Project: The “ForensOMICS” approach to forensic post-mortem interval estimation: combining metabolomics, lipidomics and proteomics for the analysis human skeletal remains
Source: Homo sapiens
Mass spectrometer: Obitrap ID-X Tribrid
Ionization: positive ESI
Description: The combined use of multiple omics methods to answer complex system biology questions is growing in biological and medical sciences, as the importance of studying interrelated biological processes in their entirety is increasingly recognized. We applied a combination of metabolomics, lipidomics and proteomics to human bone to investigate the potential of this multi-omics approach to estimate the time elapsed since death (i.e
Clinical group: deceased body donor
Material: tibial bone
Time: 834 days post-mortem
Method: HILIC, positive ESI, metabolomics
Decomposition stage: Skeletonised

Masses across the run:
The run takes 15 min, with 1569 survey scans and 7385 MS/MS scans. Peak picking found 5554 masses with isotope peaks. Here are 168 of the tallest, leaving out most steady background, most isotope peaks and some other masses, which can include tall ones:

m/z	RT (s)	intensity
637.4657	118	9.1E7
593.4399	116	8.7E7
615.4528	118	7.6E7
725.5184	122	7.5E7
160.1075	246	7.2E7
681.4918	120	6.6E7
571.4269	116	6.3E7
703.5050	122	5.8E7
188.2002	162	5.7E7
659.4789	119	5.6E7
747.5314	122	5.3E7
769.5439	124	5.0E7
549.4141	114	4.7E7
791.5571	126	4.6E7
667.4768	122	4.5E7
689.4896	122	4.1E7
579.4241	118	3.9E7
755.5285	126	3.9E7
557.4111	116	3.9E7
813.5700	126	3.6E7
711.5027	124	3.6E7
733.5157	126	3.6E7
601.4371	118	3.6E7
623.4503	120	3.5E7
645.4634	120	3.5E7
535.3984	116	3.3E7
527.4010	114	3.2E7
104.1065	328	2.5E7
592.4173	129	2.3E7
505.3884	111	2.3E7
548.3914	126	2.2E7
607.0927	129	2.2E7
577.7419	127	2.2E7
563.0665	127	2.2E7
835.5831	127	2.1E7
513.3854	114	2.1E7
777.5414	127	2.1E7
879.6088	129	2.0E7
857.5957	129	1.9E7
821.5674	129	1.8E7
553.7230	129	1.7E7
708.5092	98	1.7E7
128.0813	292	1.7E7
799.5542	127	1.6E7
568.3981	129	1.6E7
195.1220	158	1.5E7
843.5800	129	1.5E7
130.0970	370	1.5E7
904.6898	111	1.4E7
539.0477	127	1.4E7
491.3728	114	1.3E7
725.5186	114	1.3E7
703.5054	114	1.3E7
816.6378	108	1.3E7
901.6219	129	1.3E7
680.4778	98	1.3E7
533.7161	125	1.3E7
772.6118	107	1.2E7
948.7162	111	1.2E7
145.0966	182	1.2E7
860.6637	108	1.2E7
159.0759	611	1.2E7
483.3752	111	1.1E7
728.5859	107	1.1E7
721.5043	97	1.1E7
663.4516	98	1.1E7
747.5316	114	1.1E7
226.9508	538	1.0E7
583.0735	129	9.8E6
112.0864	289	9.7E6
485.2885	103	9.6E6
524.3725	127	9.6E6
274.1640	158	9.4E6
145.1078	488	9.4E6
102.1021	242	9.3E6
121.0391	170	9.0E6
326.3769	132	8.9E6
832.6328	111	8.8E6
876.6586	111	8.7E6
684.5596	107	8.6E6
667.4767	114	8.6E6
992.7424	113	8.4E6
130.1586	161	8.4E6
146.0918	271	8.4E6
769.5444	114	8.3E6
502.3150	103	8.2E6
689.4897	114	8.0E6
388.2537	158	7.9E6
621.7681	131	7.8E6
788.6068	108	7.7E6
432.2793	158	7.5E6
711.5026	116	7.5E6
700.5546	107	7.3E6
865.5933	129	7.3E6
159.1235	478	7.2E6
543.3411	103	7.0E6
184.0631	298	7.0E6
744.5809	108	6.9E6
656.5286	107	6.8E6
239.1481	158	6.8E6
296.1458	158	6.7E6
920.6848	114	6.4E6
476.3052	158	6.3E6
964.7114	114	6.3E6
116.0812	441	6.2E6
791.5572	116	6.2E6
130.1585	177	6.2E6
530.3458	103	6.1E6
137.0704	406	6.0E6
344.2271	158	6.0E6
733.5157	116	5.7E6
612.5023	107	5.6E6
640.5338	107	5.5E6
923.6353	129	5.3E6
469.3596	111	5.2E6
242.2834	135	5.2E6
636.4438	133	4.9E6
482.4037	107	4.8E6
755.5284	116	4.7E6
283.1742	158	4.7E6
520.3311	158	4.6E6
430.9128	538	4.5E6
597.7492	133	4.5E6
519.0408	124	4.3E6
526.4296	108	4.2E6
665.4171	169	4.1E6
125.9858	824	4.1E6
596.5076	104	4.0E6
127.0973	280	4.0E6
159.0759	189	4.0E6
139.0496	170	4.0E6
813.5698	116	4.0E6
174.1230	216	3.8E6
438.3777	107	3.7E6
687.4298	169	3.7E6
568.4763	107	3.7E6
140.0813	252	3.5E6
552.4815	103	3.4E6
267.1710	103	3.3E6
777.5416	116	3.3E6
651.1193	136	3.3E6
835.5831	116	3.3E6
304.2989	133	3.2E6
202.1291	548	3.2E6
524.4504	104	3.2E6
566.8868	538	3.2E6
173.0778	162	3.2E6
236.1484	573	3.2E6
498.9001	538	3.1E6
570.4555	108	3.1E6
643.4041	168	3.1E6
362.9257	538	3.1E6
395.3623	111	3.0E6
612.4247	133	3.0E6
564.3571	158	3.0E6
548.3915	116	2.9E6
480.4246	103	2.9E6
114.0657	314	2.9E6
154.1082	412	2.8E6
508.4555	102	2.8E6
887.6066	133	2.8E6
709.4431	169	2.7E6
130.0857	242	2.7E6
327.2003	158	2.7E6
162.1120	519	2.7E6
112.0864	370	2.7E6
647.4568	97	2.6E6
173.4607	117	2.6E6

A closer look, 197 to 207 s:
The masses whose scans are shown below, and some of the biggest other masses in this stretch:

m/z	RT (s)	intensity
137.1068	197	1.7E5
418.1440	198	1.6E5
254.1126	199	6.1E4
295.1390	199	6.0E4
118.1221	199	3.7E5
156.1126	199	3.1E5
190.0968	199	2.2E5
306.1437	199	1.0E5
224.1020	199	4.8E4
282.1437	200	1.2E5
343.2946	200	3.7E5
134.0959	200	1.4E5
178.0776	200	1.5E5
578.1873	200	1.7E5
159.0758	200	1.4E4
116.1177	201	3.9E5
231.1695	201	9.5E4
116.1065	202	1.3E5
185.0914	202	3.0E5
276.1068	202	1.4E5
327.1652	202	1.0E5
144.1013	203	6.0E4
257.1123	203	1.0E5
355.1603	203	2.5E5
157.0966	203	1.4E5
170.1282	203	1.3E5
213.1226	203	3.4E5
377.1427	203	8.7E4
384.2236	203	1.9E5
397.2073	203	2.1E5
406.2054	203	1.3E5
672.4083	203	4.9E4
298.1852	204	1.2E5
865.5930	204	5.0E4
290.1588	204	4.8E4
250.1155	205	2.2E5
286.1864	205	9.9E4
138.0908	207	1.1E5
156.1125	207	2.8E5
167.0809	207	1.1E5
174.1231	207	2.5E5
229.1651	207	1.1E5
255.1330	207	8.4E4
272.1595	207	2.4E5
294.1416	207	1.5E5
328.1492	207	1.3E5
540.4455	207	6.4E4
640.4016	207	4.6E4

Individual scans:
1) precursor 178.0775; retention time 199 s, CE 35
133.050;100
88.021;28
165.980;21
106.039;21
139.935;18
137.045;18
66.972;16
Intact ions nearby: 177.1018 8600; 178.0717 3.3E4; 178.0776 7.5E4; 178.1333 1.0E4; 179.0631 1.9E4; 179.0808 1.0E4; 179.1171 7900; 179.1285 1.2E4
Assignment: Formula: undetermined. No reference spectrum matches.

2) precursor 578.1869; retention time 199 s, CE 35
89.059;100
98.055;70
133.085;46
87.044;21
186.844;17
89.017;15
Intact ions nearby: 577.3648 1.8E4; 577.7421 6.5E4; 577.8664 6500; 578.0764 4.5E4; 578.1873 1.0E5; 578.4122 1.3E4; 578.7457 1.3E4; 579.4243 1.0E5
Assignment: Formula: undetermined. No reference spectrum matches. The spectrum may be mixed.

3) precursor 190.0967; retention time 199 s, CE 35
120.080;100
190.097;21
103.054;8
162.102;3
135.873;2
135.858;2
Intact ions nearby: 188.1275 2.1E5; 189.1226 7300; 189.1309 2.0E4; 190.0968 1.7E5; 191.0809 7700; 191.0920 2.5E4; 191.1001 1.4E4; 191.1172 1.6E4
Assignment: Ion C10H12N3O+, likely [M+H]+ of C10H11N3O; structure open.
Candidates for C10H11N3O [M+H]+, with the chance of each:
2-amino-4-benzyl-1,4-dihydroimidazol-5-one, NC1=NC(Cc2ccccc2)C(=O)N1: 0.13
something else: 0.87
Annotated peaks:
103.054 C8H7+ (C2H5N3O lost)
120.080 C8H10N+ (C2H2N2O lost)
190.097 precursor

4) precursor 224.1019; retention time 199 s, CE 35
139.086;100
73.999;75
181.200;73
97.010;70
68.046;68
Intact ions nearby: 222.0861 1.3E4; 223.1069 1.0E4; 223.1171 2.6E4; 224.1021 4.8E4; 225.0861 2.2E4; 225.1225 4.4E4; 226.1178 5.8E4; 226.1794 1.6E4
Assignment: Ion formula probably C10H14N3O3+.

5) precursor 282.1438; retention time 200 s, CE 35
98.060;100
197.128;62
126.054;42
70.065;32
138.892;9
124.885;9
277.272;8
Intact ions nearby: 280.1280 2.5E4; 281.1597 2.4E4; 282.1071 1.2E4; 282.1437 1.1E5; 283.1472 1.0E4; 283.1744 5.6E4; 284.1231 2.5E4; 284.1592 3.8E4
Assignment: Ion formula probably C13H20N3O4+.
Annotated peaks:
70.065 C4H8N+
98.060 C5H8NO+
126.054 C6H8NO2+
197.128 C10H17N2O2+ (C3H3NO2 lost)

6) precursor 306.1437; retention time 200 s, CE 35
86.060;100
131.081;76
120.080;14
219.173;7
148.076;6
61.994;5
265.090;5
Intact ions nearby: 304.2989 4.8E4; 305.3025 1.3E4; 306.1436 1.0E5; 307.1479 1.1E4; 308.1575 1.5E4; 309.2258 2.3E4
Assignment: Ion C15H20N3O4+, likely [M+H]+ of C15H19N3O4; structure open.
Candidates for C15H19N3O4 [M+H]+, with the chance of each:
NC(=O)C1CC(O)CN1C(=O)C(Cc1ccccc1)NC=O (in silico): 0.12
something else: 0.88
Annotated peaks:
86.060 C4H8NO+
120.080 C8H10N+
131.081 C5H11N2O2+

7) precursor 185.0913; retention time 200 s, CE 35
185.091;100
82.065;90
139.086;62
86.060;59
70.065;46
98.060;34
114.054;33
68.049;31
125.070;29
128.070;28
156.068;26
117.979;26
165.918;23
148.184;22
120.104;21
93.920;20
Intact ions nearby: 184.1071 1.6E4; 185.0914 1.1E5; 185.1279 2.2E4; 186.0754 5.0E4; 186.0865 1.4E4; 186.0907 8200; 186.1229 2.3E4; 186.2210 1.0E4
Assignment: Ion formula C8H13N2O3+; adduct and structure open. Likely class: Carboxylic acids and derivatives.
Candidates for C8H12N2O3 [M+H]+, with the chance of each:
1-(2-cyanoethyl)-1-oxidopyrrolidin-1-ium-2-carboxylic acid, N#CCC[N+]1([O-])CCCC1C(=O)O: 0.14
something else: 0.86
Annotated peaks:
68.049 C4H6N+
70.065 C4H8N+
82.065 C5H8N+
86.060 C4H8NO+ (C4H5NO2 lost)
98.060 C5H8NO+ (C3H5NO2 lost)
114.054 C5H8NO2+ (C3H5NO lost)
125.070 C6H9N2O+ (C2H4O2 lost)
128.070 C6H10NO2+ (C2H3NO lost)
139.086 C7H11N2O+ (CH2O2 lost)
185.091 precursor

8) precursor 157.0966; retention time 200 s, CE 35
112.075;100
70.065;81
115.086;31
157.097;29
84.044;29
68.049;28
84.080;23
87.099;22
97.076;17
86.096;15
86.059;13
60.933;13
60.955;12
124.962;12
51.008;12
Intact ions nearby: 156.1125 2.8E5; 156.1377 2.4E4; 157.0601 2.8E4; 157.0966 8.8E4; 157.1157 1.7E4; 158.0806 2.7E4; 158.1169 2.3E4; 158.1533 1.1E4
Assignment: Ion C7H13N2O2+, likely [M+H]+ of C7H12N2O2; structure open.
Annotated peaks:
68.049 C4H6N+ (C3H7NO2 lost)
70.065 C4H8N+ (C3H5NO2 lost)
84.044 C4H6NO+ (C3H7NO lost)
84.080 C5H10N+ (C2H3NO2 lost)
86.059 C4H8NO+ (C3H5NO lost)
86.096 C5H12N+ (C2HNO2 lost)
97.076 C5H9N2+ (C2H4O2 lost)
112.075 C6H10NO+ (CH3NO lost)
115.086 C5H11N2O+ (C2H2O lost)
157.097 precursor

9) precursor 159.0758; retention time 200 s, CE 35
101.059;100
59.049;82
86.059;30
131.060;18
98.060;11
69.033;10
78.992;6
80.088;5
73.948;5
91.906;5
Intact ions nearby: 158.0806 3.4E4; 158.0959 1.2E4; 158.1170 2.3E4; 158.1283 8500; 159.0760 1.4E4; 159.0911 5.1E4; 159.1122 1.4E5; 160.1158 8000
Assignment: Ion C6H11N2O3+, likely [M+H]+ of C6H10N2O3; structure open. The spectrum may be mixed.
Annotated peaks:
59.049 C3H7O+
69.033 C4H5O+ (C2H6N2O2 lost)
86.059 C4H8NO+ (C2H3NO2 lost)
98.060 C5H8NO+ (CH3NO2 lost)
101.059 C5H9O2+ (CH2N2O lost)

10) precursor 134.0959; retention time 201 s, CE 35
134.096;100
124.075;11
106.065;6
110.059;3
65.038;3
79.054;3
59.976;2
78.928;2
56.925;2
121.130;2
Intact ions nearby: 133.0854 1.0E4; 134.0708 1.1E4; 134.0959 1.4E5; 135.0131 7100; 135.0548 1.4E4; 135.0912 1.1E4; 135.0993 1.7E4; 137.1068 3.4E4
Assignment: Ion formula C9H12N+; adduct and structure open. May be an in-source fragment.

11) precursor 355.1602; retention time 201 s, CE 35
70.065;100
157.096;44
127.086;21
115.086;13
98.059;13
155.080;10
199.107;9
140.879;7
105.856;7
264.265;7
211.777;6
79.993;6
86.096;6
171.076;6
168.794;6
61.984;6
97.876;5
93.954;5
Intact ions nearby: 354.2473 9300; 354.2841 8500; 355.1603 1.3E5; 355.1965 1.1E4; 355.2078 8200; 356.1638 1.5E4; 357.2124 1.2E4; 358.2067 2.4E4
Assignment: Ranked ion formulas (unconfirmed): C15H23N4O6+, score 0.40. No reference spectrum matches.

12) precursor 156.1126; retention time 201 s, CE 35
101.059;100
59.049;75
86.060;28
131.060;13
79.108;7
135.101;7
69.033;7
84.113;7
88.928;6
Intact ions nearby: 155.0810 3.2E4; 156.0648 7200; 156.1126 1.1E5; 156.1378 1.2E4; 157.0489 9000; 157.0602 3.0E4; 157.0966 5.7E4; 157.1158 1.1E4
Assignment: Ion formula probably C7H14N3O+.

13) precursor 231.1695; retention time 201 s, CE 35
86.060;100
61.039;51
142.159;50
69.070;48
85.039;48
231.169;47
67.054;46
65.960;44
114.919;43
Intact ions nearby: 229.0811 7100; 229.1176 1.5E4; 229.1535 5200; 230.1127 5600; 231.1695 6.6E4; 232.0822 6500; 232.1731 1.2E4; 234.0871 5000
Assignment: Ion formula probably C11H23N2O3+.
Annotated peaks:
67.054 C5H7+
69.070 C5H9+
85.039 C3H5N2O+
86.060 C4H8NO+
142.159 C9H20N+ (C2H3NO3 lost)
231.169 precursor

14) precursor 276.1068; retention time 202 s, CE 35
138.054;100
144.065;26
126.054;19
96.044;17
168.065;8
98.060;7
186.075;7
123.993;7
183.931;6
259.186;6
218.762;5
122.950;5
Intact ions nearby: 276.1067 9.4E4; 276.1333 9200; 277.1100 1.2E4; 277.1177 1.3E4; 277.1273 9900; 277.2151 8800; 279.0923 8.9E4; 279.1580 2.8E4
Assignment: Ion formula C11H18NO7+; adduct and structure open.
Annotated peaks:
96.044 C5H6NO+
98.060 C5H8NO+
126.054 C6H8NO2+
138.054 C7H8NO2+
144.065 C6H10NO3+
168.065 C8H10NO3+
186.075 C8H12NO4+ (C3H6O3 lost)

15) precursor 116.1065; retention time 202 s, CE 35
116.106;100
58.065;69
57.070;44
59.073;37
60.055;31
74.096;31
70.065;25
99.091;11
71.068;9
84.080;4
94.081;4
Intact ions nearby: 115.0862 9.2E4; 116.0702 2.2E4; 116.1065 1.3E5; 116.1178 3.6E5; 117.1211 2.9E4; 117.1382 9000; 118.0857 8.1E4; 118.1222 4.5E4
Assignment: Ion C6H14NO+, likely [M]+ of C6H14NO; structure open. The spectrum may be mixed.
Candidates for C6H14NO [M]+, with the chance of each:
Acetonyltrimethylammonium, CC(=O)C[N+](C)(C)C: 0.50
something else: 0.50
Annotated peaks:
57.070 C4H9+ (C2H5NO lost)
58.065 C3H8N+ (C3H6O lost)
70.065 C4H8N+ (C2H6O lost)
74.096 C4H12N+ (C2H2O lost)
84.080 C5H10N+ (CH4O lost)
116.106 precursor

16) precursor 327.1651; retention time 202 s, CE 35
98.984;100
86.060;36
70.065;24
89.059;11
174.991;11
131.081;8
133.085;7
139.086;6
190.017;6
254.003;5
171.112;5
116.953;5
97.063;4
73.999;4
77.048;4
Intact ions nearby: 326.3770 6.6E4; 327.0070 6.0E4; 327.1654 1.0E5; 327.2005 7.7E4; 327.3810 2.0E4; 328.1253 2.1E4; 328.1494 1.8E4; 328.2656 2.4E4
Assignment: Formula: undetermined. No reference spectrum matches. The spectrum may be mixed.

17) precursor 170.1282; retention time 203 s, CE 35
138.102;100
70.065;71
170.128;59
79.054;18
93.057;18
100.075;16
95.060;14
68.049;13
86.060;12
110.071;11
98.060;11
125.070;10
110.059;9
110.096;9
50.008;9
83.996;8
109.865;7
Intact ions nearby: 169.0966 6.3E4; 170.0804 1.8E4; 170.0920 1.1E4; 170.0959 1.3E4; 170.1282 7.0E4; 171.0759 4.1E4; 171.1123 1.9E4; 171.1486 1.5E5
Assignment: Ion formula probably C8H16N3O+.
Annotated peaks:
68.049 C4H6N+
70.065 C4H8N+
79.054 C6H7+ (C2H9N3O lost)
86.060 C4H8NO+ (C4H8N2 lost)
93.057 C6H7N+•
95.060 C5H7N2+ (C3H9NO lost)
98.060 C5H8NO+ (C3H8N2 lost)
100.075 C5H10NO+ (C3H6N2 lost)
110.059 C6H8NO+ (C2H8N2 lost)
110.071 C5H8N3+ (C3H8O lost)
110.096 C7H12N+ (CH4N2O lost)
125.070 C6H9N2O+ (C2H7N lost)
138.102 C7H12N3+ (CH4O lost)
170.128 precursor

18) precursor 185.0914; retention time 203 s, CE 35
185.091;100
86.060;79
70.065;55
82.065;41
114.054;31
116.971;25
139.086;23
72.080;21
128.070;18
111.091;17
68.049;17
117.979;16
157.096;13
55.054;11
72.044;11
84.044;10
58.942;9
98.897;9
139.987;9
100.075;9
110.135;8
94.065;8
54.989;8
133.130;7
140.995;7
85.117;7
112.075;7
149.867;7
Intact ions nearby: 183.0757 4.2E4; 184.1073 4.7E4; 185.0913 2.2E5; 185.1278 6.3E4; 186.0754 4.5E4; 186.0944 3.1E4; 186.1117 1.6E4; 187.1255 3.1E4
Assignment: Ion formula probably C8H13N2O3+.
Candidates for C8H12N2O3 [M+H]+, with the chance of each:
1-(2-cyanoethyl)-1-oxidopyrrolidin-1-ium-2-carboxylic acid, N#CCC[N+]1([O-])CCCC1C(=O)O: 0.08
CN1CC(=O)N2CC(O)CC2C1=O: 0.06
something else: 0.86
Annotated peaks:
55.054 C4H7+
68.049 C4H6N+
70.065 C4H8N+
72.044 C3H6NO+
72.080 C4H10N+
82.065 C5H8N+
84.044 C4H6NO+
86.060 C4H8NO+ (C4H5NO2 lost)
94.065 C6H8N+ (C2H5NO3 lost)
100.075 C5H10NO+ (C3H3NO2 lost)
111.091 C6H11N2+ (C2H2O3 lost)
112.075 C6H10NO+ (C2H3NO2 lost)
114.054 C5H8NO2+ (C3H5NO lost)
128.070 C6H10NO2+ (C2H3NO lost)
139.086 C7H11N2O+ (CH2O2 lost)
157.096 C7H13N2O2+ (CO lost)
185.091 precursor

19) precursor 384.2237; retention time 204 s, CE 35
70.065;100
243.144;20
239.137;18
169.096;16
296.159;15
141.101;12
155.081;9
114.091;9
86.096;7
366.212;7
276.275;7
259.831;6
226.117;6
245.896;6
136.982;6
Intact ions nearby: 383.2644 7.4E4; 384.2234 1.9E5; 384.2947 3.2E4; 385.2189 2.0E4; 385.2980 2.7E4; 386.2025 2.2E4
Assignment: Ion formula probably C17H30N5O5+.
Annotated peaks:
70.065 C4H8N+
86.096 C5H12N+
114.091 C6H12NO+
141.101 C7H13N2O+
155.081 C7H11N2O2+
169.096 C8H13N2O2+
226.117 C10H16N3O3+
239.137 C12H19N2O3+
243.144 C10H19N4O3+
296.159 C14H22N3O4+ (C3H8N2O lost)
366.212 C17H28N5O4+ (H2O lost)

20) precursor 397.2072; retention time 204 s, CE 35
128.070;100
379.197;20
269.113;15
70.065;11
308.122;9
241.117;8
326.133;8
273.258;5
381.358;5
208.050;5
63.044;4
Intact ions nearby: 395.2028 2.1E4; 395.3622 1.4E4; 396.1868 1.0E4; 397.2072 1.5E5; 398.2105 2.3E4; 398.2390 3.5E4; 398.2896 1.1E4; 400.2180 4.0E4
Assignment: Ion formula probably C18H29N4O6+.
Annotated peaks:
63.044 C2H7O2+
70.065 C4H8N+
128.070 C6H10NO2+
241.117 C11H17N2O4+
269.113 C12H17N2O5+
308.122 C14H18N3O5+ (C4H11NO lost)
326.133 C14H20N3O6+ (C4H9N lost)
379.197 C18H27N4O5+ (H2O lost)

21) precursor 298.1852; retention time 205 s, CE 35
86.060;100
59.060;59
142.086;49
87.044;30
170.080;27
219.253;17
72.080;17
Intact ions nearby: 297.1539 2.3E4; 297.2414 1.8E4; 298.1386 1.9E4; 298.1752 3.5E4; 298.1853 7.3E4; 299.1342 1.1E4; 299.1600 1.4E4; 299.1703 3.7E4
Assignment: Ion formula C12H28NO7+; adduct and structure open. This scan alone may not settle the call. The spectrum may be mixed.
Annotated peaks:
87.044 C4H7O2+

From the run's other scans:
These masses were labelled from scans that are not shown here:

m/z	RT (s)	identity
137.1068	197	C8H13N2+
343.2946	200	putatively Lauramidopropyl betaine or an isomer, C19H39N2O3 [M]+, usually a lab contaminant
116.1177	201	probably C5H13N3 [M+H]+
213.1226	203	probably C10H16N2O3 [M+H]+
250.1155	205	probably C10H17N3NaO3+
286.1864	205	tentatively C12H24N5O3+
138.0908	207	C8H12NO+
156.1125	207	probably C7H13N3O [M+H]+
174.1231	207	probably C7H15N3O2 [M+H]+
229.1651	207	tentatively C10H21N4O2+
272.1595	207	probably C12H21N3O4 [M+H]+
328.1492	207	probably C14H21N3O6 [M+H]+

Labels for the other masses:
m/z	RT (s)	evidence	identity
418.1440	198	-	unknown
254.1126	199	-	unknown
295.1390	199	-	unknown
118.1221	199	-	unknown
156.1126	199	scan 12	tentatively C7H14N3O+
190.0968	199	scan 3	probably C10H11N3O [M+H]+
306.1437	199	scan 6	probably C15H19N3O4 [M+H]+
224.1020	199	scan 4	tentatively C10H14N3O3+
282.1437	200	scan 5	tentatively C13H20N3O4+
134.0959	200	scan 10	probably C9H12N+
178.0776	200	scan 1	unknown
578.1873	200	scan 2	unknown
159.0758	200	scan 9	probably C6H10N2O3 [M+H]+ (the spectrum may be mixed)
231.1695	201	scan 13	tentatively C11H23N2O3+
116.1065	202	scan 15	probably C6H14NO [M]+ (the spectrum may be mixed)
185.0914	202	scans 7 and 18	C8H13N2O3+
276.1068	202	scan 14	C11H18NO7+
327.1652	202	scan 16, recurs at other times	unknown (perhaps background, or a peak's tail)
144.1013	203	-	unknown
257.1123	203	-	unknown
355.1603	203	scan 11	unknown
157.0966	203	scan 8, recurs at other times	probably C7H12N2O2 [M+H]+ (perhaps background, or a peak's tail)
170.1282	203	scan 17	tentatively C8H16N3O+
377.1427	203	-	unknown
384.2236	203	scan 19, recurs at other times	tentatively C17H30N5O5+ (perhaps background, or a peak's tail)
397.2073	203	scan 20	tentatively C18H29N4O6+
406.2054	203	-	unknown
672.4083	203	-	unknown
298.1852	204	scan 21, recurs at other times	probably C12H28NO7+ (the spectrum may be mixed) (perhaps background, or a peak's tail)
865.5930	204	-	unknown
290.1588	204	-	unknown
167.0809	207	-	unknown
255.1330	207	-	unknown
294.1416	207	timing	probably [M+Na]+ of the molecule that gives 272.1595 (C12H21N3O4)
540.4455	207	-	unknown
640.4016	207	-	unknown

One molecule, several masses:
- At 207 s, 2 masses probably come from one molecule, C12H21N3O4: 272.1595 [M+H]+ and 294.1416 [M+Na]+.